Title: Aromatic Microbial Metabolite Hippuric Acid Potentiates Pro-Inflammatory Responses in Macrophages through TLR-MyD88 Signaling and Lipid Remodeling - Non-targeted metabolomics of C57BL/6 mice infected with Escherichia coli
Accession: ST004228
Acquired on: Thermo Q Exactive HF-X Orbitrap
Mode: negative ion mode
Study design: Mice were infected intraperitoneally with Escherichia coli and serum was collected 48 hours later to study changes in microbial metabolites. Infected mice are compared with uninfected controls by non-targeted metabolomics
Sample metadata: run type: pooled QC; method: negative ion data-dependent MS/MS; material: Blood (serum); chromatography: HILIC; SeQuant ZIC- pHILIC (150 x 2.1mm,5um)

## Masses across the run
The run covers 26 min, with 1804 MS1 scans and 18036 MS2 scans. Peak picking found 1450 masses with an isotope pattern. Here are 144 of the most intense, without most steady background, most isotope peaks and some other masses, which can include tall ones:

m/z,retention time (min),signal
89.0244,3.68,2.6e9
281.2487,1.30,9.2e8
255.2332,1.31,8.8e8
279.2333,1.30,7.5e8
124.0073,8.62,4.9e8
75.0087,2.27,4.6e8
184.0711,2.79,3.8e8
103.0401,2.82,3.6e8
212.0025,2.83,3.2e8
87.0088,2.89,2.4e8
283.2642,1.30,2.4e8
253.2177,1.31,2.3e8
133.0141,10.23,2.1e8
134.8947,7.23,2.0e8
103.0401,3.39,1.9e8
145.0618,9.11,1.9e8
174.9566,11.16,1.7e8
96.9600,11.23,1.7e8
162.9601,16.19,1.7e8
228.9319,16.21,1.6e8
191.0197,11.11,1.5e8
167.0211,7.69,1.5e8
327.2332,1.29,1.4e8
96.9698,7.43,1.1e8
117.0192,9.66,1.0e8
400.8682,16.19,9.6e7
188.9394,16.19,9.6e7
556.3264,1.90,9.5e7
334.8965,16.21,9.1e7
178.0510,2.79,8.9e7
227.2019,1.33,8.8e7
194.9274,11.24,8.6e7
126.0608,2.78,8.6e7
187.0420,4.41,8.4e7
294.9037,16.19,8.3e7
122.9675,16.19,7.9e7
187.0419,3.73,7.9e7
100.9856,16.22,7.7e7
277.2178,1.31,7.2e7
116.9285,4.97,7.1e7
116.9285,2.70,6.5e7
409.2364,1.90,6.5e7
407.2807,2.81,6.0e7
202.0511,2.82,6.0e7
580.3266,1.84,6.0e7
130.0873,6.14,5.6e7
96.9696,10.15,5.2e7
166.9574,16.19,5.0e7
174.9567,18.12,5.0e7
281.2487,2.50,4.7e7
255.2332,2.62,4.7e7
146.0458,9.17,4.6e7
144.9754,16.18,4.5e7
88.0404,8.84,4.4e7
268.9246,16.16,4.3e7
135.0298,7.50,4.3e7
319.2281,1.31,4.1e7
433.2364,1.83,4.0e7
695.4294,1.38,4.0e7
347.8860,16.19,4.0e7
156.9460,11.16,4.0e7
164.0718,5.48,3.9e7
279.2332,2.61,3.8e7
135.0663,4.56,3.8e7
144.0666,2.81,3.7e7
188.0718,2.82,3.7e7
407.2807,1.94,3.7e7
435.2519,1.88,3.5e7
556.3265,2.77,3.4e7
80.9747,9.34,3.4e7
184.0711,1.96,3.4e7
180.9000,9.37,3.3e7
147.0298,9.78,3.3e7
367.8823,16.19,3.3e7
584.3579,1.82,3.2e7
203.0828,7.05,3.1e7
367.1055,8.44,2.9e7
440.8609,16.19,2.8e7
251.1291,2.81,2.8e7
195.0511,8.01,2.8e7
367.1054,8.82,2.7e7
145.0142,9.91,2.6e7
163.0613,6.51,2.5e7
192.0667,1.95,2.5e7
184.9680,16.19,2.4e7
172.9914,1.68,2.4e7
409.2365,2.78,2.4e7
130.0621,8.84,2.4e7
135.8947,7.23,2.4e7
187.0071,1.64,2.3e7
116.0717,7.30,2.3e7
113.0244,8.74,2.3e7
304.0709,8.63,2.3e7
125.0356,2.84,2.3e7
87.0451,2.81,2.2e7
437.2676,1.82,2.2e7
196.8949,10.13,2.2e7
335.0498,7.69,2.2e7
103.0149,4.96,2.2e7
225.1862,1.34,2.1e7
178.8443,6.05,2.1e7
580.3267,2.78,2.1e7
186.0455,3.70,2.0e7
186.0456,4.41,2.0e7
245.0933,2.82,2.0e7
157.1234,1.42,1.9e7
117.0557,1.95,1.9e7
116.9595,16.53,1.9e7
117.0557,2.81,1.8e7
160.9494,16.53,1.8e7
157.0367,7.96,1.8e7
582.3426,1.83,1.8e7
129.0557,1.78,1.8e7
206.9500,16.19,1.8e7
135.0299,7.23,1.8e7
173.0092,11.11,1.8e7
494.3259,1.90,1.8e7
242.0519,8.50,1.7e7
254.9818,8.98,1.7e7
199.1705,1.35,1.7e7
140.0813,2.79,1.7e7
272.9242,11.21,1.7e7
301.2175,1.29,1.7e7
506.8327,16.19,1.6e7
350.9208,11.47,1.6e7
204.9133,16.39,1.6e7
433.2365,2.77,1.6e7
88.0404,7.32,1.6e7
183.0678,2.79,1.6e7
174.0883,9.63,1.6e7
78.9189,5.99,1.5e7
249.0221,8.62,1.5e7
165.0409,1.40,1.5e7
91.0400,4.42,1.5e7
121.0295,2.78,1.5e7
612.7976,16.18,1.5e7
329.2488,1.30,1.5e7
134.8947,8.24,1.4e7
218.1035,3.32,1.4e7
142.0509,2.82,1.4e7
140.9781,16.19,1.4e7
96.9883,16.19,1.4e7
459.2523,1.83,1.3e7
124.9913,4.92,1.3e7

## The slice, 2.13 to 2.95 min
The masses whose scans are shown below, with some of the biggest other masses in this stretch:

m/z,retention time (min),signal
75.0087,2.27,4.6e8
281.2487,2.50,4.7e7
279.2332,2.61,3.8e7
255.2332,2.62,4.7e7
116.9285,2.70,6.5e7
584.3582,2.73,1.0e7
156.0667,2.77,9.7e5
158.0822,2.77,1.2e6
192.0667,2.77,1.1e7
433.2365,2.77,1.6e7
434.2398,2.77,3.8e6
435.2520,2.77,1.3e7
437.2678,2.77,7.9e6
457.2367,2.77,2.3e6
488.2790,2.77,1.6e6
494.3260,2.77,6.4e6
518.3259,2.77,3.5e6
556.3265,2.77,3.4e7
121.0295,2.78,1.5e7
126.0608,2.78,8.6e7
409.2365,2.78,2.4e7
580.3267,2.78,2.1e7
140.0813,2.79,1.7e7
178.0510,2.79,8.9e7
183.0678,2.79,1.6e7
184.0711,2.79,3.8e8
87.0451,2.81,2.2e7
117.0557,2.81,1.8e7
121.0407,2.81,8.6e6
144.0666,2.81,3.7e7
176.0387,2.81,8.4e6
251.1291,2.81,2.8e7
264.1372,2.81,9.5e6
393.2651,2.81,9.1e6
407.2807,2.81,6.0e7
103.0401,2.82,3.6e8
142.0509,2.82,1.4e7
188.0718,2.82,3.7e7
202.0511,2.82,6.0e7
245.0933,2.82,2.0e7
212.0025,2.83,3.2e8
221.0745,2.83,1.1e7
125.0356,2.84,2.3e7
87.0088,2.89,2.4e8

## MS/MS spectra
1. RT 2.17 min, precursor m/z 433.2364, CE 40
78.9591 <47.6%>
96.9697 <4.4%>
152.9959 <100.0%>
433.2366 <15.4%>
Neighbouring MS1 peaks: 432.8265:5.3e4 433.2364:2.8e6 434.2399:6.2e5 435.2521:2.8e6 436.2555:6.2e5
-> Ion formula C21H38O7P-; adduct and structure open. Likely class: Glycerophospholipids.
Peaks: 78.9591 O3P-; 96.9697 H2O4P-; 152.9959 C3H6O5P-; 433.2366 precursor

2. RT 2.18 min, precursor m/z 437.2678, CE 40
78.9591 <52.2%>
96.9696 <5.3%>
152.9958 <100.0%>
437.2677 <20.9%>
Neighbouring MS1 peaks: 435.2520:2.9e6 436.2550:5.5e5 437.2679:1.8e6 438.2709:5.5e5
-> LPA 18:0, C21H43O7P, [M-H]- (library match). Belongs to lysophosphatidic acid.
Peaks: 78.9591 O3P-; 96.9696 H2O4P-; 152.9958 C3H6O5P-; 437.2677 precursor

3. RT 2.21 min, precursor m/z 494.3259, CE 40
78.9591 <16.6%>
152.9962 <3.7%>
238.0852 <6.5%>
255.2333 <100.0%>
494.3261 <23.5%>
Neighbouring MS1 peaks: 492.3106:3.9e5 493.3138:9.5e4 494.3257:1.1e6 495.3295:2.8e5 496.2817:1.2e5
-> Ion formula C24H49NO7P-; adduct and structure open. Likely class: Glycerophospholipids.
Peaks: 78.9591 O3P-; 238.0852 C8H17NO5P-; 255.2333 C16H31O2-; 494.3261 precursor

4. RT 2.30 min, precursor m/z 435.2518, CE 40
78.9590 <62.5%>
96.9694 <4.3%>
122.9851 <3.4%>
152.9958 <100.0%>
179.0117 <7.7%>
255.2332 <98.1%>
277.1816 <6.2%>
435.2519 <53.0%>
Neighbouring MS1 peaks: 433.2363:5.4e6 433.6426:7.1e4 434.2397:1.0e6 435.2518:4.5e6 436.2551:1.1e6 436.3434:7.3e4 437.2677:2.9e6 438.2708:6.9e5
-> Ion formula C21H40O7P-; adduct and structure open. Likely class: Glycerophospholipids.
Peaks: 78.9590 O3P-; 96.9694 H2O4P-; 152.9958 C3H6O5P-; 179.0117 C5H8O5P-; 255.2332 C16H31O2-; 435.2519 precursor

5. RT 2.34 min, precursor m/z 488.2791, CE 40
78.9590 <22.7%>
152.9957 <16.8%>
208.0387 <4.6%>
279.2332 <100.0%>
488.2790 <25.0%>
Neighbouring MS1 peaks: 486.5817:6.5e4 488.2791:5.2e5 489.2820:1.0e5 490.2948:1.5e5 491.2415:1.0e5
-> Formula candidates: C24H43NO7P- 0.85. If right, neutral C24H44NO7P, [M-H]-. If C24H43NO7P-: assigned ions: 279.2332 C18H31O2-, 208.0387 C6H11NO5P-, 152.9957 C3H6O5P-, 78.9590 O3P-.

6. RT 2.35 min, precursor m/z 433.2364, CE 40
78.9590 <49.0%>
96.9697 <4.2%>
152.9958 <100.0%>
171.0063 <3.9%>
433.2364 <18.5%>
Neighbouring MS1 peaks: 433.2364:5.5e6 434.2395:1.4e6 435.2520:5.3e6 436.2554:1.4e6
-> Ion formula C21H38O7P-; adduct and structure open. Likely class: Glycerophospholipids.
Peaks: 78.9590 O3P-; 96.9697 H2O4P-; 152.9958 C3H6O5P-; 433.2364 precursor

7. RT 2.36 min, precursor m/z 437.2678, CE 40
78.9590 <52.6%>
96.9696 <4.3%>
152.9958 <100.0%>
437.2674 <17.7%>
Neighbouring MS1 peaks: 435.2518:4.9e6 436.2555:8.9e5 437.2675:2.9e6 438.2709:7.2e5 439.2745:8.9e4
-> C21H43O7P, seen as [M-H]-: LPA 18:0. Branching and the place of the chain on the backbone are not determined. (lysophosphatidic acid).
Peaks: 78.9590 O3P-; 96.9696 H2O4P-; 152.9958 C3H6O5P-; 437.2674 precursor

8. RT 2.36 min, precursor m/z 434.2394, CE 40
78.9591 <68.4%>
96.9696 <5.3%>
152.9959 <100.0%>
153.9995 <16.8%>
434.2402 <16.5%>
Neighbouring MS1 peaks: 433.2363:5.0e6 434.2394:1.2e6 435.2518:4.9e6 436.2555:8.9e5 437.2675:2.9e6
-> [M-H]- of LPA 18:2, C21H39O7P. The selected precursor is its M+1 isotope peak.

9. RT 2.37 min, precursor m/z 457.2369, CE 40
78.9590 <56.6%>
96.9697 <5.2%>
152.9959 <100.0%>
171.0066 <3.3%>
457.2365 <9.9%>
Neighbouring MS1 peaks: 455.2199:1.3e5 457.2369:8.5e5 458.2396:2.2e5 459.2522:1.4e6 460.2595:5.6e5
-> A weak lead: LPA 20:4, C23H39O7P, [M-H]-.
Peaks: 78.9590 O3P-; 96.9697 H2O4P-; 152.9959 C3H6O5P-; 457.2365 precursor

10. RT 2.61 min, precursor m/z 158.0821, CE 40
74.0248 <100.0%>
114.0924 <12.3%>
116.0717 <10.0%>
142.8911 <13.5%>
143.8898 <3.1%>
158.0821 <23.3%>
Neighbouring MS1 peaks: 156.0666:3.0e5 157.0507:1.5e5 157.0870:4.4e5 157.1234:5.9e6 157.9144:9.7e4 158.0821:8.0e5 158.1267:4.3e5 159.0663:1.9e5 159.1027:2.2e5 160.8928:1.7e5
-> Likely formula C7H13NO3 ([M-H]-, ion C7H12NO3-). Likely class: Carboxylic acids and derivatives.
Peaks: 74.0248 C2H4NO2- loss of C5H8O; 114.0924 C6H12NO- loss of CO2; 116.0717 C5H10NO2- loss of C2H2O; 158.0821 precursor
Chance of each structure for C7H13NO3 [M-H]-: Isovalerylglycine, CC(C)CC(=O)NCC(=O)O, p=0.08; Gly-C5:0, CCCCC(=O)NCC(=O)O, p=0.07; 2-methylbutyrylglycine, CCC(C)C(=O)NCC(=O)O, p=0.05; none of these, p=0.80

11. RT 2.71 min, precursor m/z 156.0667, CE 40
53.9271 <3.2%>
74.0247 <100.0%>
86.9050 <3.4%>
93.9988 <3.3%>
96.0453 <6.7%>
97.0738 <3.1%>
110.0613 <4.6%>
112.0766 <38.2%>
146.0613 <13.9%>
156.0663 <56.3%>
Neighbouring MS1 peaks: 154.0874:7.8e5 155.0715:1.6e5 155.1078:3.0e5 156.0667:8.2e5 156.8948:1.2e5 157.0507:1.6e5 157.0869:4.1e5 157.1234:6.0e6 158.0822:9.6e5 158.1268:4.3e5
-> Ion formula C7H10NO3-; adduct and structure open. Likely class: Carboxylic acids and derivatives.
Peaks: 74.0247 C2H4NO2- loss of C5H6O; 96.0453 C5H6NO- loss of C2H4O2; 110.0613 C6H8NO- loss of CH2O2; 112.0766 C6H10NO- loss of CO2; 156.0663 precursor

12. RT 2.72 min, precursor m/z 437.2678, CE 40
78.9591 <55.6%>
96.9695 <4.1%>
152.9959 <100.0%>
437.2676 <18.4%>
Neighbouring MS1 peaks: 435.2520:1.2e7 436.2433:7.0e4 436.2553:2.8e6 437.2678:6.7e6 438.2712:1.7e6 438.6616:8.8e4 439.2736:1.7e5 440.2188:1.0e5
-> C21H43O7P, seen as [M-H]-: LPA 18:0. The spectrum gives chain length, not branching or attachment site. (lysophosphatidic acid).
Peaks: 78.9591 O3P-; 96.9695 H2O4P-; 152.9959 C3H6O5P-; 437.2676 precursor

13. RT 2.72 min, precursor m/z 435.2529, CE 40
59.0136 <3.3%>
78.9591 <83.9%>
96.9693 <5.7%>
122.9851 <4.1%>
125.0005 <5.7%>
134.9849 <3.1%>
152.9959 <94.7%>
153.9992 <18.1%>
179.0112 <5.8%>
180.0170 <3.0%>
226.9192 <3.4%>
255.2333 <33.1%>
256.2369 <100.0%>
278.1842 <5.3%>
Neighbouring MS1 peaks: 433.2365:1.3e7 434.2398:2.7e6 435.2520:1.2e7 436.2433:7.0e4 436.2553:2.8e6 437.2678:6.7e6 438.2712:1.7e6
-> Ion formula probably C21H40O7P-. Likely class: Glycerophospholipids.
Peaks: 78.9591 O3P-; 96.9693 H2O4P-; 122.9851 C2H4O4P-; 125.0005 C2H6O4P-; 152.9959 C3H6O5P-; 179.0112 C5H8O5P-; 255.2333 C16H31O2-

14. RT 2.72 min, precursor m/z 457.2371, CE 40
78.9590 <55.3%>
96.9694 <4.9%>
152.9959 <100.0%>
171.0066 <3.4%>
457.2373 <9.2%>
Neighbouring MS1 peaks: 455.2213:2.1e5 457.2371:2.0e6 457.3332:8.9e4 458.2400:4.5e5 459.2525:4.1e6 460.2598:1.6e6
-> A weak lead: LPA 20:4, C23H39O7P, [M-H]-.
Peaks: 78.9590 O3P-; 96.9694 H2O4P-; 152.9959 C3H6O5P-; 457.2373 precursor

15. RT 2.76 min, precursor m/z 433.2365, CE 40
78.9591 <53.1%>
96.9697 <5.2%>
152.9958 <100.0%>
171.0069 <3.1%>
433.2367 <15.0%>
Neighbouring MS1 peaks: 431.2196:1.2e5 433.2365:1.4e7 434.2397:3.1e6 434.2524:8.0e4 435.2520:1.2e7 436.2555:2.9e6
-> Ion formula C21H38O7P-; adduct and structure open. Likely class: Glycerophospholipids.
Peaks: 78.9591 O3P-; 96.9697 H2O4P-; 152.9958 C3H6O5P-; 433.2367 precursor

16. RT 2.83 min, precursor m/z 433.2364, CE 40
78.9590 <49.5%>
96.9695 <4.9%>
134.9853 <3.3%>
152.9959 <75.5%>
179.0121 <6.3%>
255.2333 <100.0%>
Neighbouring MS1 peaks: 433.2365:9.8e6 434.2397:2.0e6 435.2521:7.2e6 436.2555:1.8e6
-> Ion formula C21H38O7P-; adduct and structure open. Likely class: Glycerophospholipids.
Peaks: 78.9590 O3P-; 96.9695 H2O4P-; 152.9959 C3H6O5P-; 179.0121 C5H8O5P-; 255.2333 C16H31O2-

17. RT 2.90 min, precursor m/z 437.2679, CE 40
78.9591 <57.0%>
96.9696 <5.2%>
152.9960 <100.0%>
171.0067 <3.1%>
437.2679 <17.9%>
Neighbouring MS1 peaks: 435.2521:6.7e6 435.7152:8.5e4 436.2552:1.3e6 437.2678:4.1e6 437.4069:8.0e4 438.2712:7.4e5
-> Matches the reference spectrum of LPA 18:0: C21H43O7P, ion [M-H]-. (lysophosphatidic acid).
Peaks: 78.9591 O3P-; 96.9696 H2O4P-; 152.9960 C3H6O5P-; 171.0067 C3H8O6P-; 437.2679 precursor

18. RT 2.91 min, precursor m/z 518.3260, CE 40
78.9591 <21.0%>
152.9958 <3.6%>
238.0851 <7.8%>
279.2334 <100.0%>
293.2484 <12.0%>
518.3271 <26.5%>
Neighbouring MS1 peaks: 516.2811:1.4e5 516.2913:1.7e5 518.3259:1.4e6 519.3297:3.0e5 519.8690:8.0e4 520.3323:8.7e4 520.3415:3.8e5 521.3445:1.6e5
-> A weak lead: LPC 18:2, C26H50NO7P, [M-H]-.
Peaks: 78.9591 O3P-; 238.0851 C8H17NO5P-; 279.2334 C18H31O2-; 293.2484 C19H33O2-; 518.3271 precursor

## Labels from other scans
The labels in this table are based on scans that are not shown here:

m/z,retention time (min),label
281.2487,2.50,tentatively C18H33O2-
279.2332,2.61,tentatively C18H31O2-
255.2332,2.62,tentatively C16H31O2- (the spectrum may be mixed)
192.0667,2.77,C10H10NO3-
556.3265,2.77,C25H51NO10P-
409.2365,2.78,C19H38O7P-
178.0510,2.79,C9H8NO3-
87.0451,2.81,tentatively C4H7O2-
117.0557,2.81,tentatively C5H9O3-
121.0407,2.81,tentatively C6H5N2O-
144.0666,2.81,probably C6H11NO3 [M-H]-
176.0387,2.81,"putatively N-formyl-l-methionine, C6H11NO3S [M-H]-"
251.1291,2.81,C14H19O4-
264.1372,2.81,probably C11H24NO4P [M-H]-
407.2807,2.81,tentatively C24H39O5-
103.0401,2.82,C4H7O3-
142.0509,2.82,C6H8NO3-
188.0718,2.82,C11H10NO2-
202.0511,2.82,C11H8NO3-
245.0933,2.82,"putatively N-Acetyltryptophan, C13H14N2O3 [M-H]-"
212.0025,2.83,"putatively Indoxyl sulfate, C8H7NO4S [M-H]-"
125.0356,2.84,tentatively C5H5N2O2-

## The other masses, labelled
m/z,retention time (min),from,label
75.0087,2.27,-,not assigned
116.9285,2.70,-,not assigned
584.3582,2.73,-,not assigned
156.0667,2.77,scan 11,C7H10NO3-
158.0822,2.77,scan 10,probably C7H13NO3 [M-H]-
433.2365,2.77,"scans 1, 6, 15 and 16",C21H38O7P-
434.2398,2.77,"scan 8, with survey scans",probably an isotope peak of 433.2365
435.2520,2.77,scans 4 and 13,C21H40O7P-
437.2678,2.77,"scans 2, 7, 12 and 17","putatively LPA 18:0, C21H43O7P [M-H]-"
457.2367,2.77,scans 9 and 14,"tentatively LPA 20:4, C23H39O7P [M-H]-"
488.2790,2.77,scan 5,not assigned
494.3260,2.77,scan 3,C24H49NO7P-
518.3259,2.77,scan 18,"tentatively LPC 18:2, C26H50NO7P [M-H]-"
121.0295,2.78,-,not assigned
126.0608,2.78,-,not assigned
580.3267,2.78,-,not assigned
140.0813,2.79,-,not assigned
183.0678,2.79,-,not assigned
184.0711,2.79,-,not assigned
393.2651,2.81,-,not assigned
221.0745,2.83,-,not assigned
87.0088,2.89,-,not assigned